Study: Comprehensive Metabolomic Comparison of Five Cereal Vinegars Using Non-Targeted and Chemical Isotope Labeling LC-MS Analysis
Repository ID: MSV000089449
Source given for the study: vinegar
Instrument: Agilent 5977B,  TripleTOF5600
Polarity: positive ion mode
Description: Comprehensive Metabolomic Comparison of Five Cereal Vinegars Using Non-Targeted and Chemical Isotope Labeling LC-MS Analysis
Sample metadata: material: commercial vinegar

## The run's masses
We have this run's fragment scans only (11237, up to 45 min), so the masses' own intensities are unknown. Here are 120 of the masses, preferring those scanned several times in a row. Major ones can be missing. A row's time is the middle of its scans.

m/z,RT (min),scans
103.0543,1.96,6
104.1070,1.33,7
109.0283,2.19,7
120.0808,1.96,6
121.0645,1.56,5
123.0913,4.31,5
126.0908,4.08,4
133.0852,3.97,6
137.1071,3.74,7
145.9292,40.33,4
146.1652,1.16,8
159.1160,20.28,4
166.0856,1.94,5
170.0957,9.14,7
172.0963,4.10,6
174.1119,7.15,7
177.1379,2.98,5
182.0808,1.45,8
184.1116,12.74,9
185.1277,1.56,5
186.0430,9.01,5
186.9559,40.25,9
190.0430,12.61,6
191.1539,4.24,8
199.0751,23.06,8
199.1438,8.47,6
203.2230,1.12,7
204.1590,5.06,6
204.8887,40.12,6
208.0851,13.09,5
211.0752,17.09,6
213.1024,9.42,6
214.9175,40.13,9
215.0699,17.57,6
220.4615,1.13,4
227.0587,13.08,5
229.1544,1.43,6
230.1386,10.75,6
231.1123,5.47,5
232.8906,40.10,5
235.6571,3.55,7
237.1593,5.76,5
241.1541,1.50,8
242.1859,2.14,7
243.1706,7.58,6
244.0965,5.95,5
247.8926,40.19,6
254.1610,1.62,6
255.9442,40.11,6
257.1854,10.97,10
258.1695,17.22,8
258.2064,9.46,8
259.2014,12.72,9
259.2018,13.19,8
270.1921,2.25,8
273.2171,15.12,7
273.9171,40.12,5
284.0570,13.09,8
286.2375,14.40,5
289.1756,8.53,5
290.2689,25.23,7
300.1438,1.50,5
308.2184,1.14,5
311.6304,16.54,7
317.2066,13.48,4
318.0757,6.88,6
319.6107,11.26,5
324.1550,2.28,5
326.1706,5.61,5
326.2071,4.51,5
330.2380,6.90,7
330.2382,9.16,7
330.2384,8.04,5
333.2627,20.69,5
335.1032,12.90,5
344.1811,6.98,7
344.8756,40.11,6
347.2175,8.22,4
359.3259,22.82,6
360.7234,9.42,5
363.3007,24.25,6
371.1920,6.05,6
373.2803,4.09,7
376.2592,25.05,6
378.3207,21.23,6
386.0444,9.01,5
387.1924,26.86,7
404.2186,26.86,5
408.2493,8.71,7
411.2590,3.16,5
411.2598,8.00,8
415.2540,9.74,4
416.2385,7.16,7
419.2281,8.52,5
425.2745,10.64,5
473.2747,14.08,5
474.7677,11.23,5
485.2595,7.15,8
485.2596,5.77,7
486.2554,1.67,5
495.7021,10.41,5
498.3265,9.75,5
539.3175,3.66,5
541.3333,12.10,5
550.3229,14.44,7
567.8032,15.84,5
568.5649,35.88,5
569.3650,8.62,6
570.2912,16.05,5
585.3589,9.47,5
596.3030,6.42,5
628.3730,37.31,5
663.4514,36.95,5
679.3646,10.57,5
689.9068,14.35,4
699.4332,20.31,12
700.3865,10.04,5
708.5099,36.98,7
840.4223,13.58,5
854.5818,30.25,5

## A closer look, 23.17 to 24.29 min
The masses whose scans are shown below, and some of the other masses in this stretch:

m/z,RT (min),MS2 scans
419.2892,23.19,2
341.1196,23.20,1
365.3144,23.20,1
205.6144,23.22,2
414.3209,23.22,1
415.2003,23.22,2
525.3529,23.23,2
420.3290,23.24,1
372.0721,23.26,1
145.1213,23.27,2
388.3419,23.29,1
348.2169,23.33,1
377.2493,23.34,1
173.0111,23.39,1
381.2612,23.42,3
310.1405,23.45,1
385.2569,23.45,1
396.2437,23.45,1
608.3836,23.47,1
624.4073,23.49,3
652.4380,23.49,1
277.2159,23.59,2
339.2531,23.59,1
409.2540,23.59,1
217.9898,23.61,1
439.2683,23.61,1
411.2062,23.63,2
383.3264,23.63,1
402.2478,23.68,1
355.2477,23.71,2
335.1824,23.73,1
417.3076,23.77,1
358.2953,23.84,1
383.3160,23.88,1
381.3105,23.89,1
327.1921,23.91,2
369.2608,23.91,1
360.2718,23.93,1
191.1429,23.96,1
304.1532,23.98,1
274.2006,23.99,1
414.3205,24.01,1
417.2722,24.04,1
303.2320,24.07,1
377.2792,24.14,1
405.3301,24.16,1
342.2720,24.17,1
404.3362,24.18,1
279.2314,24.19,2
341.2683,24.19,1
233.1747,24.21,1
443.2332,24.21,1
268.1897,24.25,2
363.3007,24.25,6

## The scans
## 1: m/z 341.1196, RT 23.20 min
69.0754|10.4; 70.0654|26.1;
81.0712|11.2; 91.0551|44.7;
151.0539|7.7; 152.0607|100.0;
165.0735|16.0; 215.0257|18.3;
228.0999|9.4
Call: Low-mass fragments fit 91.0551 C7H7+, 70.0654 C4H8N+. Often a marker: 91.0551 (benzyl or tropylium), 70.0654 (proline immonium); isomers are possible. Formula: undetermined. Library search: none.

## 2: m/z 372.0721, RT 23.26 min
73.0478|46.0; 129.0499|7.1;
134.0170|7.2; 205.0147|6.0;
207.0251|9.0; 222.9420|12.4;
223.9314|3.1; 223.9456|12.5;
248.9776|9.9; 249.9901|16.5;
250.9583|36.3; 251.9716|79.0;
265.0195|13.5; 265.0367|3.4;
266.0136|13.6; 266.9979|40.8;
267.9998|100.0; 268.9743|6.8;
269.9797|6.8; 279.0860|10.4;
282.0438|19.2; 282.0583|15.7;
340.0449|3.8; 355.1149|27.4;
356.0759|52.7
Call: Tentative formulas, best first: C15H14F3N3O3P+ 0.09. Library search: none.

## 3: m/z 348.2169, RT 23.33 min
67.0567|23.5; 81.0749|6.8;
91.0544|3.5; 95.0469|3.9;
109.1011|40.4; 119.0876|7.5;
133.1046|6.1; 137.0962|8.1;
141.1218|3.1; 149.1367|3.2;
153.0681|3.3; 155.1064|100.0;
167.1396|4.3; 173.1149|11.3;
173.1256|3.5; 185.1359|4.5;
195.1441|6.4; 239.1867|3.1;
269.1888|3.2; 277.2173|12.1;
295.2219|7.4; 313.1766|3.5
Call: The ion is C20H30NO4+. Estimated probability 0.96.
Peak assignments: 109.1011 = C8H13+; 137.0962 = C9H13O+; 155.1064 = C9H15O2+; 277.2173 = C18H29O2+ (loss of C2HNO2)

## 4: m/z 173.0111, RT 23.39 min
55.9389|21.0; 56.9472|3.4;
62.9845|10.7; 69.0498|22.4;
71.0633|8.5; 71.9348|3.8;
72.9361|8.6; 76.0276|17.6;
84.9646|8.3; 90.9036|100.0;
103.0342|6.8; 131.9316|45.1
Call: Likely inorganic or metal-containing ion. Estimated probability 0.80.

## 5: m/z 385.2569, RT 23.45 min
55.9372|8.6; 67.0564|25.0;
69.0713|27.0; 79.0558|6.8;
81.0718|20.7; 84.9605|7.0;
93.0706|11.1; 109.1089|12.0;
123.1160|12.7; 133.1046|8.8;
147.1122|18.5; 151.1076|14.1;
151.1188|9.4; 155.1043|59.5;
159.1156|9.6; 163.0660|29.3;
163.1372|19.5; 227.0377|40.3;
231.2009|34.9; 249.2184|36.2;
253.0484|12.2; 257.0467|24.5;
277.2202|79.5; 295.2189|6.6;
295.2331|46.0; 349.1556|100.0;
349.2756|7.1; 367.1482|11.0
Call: Low-mass fragments fit 151.1076 C5H15N2O3+, 147.1122 C6H15N2O2+, 93.0706 C7H9+. Formula: undetermined. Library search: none.

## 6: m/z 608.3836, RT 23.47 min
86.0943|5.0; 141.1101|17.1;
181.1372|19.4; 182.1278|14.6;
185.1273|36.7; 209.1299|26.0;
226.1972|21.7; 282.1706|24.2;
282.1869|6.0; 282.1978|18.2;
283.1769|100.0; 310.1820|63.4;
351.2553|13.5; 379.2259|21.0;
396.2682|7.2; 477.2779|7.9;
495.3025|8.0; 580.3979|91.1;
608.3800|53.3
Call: Tentative composition C30H51N6O7+. The selected precursor is its M+1 isotope peak. Estimated probability 0.71.

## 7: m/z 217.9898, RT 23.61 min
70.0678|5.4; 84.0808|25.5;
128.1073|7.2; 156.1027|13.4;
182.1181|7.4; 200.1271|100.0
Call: Formula: undetermined. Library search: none.

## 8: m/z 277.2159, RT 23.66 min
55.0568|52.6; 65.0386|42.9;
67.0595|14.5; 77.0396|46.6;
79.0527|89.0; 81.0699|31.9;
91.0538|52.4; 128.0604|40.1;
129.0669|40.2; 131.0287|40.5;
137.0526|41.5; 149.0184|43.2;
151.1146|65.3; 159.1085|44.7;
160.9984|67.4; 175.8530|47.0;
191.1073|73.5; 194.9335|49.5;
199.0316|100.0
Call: C18H29O2+; most likely C18H28O2 as [M+H]+. No structure assigned. Some main peaks are unassigned, so the spectrum may be mixed.

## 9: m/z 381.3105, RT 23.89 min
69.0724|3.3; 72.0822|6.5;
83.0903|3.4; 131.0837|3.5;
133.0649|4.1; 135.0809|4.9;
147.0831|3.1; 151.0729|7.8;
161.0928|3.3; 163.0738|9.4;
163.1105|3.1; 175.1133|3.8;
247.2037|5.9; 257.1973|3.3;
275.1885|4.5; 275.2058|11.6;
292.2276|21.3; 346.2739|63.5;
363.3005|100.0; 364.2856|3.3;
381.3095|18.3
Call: The ion is C22H41N2O3+. Estimated probability 0.98.
Peak assignments: 133.0649 = C9H9O+; 135.0809 = C9H11O+; 247.2037 = C12H27N2O3+; 292.2276 = C18H30NO2+ (loss of C4H11NO); 346.2739 = C22H36NO2+ (loss of H2O + NH3); 363.3005 = C22H39N2O2+ (loss of H2O); 381.3095 = C22H41N2O3+ precursor

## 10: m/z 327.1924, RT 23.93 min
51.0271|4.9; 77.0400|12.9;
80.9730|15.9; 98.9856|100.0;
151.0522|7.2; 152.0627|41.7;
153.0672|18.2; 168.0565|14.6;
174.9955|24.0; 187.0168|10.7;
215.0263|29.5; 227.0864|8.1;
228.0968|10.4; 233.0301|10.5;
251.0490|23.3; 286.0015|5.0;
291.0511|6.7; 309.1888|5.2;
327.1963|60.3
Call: The ion is C19H28NaO3+. This ion alone may not settle the call.

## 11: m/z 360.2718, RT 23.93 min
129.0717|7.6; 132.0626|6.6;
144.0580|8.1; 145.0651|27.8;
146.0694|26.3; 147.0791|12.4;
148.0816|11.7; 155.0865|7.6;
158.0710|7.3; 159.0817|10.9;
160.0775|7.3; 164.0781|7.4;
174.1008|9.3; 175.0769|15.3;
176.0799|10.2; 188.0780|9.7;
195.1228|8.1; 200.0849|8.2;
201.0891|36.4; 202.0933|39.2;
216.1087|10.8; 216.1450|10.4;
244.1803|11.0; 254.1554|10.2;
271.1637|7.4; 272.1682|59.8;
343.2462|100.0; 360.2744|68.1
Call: Mass differences fit NH3 to 343.2462. Low-mass fragments fit 158.0710 C9H8N3+, 155.0865 C12H11+. Formula: undetermined. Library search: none.

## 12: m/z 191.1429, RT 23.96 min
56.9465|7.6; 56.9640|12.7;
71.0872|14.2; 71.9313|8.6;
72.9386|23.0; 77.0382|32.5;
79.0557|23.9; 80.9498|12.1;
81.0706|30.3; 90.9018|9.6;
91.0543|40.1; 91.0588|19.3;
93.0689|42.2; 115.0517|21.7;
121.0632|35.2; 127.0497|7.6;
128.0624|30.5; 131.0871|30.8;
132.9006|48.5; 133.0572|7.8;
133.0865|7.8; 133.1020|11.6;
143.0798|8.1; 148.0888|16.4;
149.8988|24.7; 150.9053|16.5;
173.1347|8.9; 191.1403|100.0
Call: Low-mass fragments fit 133.1020 C10H13+, 91.0543 C7H7+, 81.0706 C6H9+, 77.0382 C6H5+. Often a marker: 91.0543 (benzyl or tropylium); isomers are possible. Formula: undetermined. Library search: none.

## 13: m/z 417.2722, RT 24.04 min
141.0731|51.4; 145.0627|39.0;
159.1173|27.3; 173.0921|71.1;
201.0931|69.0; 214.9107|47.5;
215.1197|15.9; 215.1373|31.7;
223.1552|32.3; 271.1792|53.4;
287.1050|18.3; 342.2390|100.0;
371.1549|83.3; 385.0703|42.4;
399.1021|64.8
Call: Low-mass fragments fit 173.0921 C7H13N2O3+, 159.1173 C12H15+. Formula: undetermined. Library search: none.

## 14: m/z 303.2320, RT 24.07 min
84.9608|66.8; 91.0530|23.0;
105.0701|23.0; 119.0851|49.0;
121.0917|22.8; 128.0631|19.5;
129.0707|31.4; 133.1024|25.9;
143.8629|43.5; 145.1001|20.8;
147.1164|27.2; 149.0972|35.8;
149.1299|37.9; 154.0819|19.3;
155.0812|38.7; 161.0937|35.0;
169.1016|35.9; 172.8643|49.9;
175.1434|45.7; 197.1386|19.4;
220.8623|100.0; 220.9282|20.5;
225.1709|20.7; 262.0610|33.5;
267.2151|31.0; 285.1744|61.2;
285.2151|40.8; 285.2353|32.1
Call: Tentative composition C20H31O2+. Some main peaks are unassigned, so the spectrum may be mixed.

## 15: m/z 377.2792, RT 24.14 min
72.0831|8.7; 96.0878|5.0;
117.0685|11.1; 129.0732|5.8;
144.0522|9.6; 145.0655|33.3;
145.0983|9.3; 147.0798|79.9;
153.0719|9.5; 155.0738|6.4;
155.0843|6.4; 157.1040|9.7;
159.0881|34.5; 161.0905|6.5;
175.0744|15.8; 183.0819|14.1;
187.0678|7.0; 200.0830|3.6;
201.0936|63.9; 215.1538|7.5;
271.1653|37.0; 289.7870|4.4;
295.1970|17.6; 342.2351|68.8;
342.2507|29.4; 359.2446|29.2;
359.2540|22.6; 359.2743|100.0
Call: Tentative composition C22H37N2O3+. Some main peaks are unassigned, so the spectrum may be mixed.

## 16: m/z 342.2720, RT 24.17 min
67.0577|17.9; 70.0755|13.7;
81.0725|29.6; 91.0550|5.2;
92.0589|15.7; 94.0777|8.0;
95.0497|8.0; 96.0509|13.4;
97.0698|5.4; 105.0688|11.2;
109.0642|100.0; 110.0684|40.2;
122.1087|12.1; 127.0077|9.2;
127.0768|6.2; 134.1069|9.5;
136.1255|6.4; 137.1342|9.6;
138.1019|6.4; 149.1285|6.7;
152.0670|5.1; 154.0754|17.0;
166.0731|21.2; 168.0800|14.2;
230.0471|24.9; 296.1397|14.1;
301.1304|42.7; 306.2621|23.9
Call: Tentative composition C20H37O4+. The selected precursor is its M+1 isotope peak.

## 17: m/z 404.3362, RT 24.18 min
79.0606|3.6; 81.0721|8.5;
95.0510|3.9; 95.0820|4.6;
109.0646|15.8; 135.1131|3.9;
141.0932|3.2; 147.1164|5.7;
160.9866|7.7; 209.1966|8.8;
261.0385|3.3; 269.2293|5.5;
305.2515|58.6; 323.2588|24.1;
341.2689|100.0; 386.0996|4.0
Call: Tentative composition C22H46NO5+. Estimated probability 0.85.
Peak assignments: 109.0646 = C7H9O+; 147.1164 = C11H15+; 323.2588 = C20H35O3+; 341.2689 = C20H37O4+

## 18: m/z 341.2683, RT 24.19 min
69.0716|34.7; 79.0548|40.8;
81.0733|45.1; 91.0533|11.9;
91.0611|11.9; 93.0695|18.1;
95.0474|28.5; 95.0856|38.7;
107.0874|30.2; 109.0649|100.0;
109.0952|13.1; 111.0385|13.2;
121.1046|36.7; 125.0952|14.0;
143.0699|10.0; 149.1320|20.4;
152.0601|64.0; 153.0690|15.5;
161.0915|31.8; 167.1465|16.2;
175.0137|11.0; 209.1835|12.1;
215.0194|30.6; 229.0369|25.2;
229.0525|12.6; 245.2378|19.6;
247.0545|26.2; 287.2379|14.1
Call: Tentative composition C20H37O4+.

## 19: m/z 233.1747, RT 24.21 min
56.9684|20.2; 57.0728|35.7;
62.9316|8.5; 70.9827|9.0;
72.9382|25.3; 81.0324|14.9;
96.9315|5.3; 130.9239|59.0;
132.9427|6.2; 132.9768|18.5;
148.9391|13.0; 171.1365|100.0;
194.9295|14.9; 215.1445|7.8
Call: C12H25O4+; most likely C12H24O4 as [M+H]+. No structure assigned. Some main peaks are unassigned, so the spectrum may be mixed.

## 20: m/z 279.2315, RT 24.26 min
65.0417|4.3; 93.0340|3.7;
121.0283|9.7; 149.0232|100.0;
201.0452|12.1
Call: Tentative composition C18H31O2+. The call may need more than this one scan. Some main peaks are unassigned, so the spectrum may be mixed.

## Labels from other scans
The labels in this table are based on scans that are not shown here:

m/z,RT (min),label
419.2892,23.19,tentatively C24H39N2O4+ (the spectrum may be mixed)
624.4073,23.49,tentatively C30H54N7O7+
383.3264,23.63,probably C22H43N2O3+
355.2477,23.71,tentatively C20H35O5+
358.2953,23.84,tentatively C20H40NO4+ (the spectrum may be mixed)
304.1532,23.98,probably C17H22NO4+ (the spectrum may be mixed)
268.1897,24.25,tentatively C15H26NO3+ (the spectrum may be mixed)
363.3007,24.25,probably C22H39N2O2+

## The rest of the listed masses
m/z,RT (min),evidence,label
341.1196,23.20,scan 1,unknown
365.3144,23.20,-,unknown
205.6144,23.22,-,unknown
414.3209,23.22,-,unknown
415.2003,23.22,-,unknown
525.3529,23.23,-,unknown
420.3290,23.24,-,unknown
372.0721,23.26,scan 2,unknown
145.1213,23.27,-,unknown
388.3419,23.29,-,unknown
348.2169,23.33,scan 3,C20H30NO4+
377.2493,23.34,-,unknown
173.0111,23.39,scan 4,probably an inorganic or metal-containing ion
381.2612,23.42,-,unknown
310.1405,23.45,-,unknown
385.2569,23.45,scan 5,unknown
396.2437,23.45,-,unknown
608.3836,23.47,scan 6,perhaps an isotope peak of C30H51N6O7+
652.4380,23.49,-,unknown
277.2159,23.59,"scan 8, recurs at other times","probably C18H28O2 [M+H]+ (the spectrum may be mixed) (perhaps background, or a peak's tail)"
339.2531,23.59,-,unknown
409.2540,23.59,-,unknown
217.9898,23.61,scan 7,unknown
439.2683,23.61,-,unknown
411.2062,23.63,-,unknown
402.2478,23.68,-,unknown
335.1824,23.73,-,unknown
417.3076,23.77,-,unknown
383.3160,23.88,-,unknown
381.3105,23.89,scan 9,C22H41N2O3+
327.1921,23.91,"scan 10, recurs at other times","probably C19H28NaO3+ (perhaps background, or a peak's tail)"
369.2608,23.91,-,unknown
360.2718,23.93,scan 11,unknown
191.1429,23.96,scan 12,unknown
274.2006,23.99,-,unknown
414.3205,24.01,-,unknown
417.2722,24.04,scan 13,unknown
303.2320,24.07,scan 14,tentatively C20H31O2+ (the spectrum may be mixed)
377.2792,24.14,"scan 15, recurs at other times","tentatively C22H37N2O3+ (the spectrum may be mixed) (perhaps background, or a peak's tail)"
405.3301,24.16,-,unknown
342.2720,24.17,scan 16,perhaps an isotope peak of C20H37O4+
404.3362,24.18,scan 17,tentatively C22H46NO5+
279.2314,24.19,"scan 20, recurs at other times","tentatively C18H31O2+ (the spectrum may be mixed) (perhaps background, or a peak's tail)"
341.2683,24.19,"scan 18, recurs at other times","tentatively C20H37O4+ (perhaps background, or a peak's tail)"
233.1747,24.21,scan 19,probably C12H24O4 [M+H]+ (the spectrum may be mixed)
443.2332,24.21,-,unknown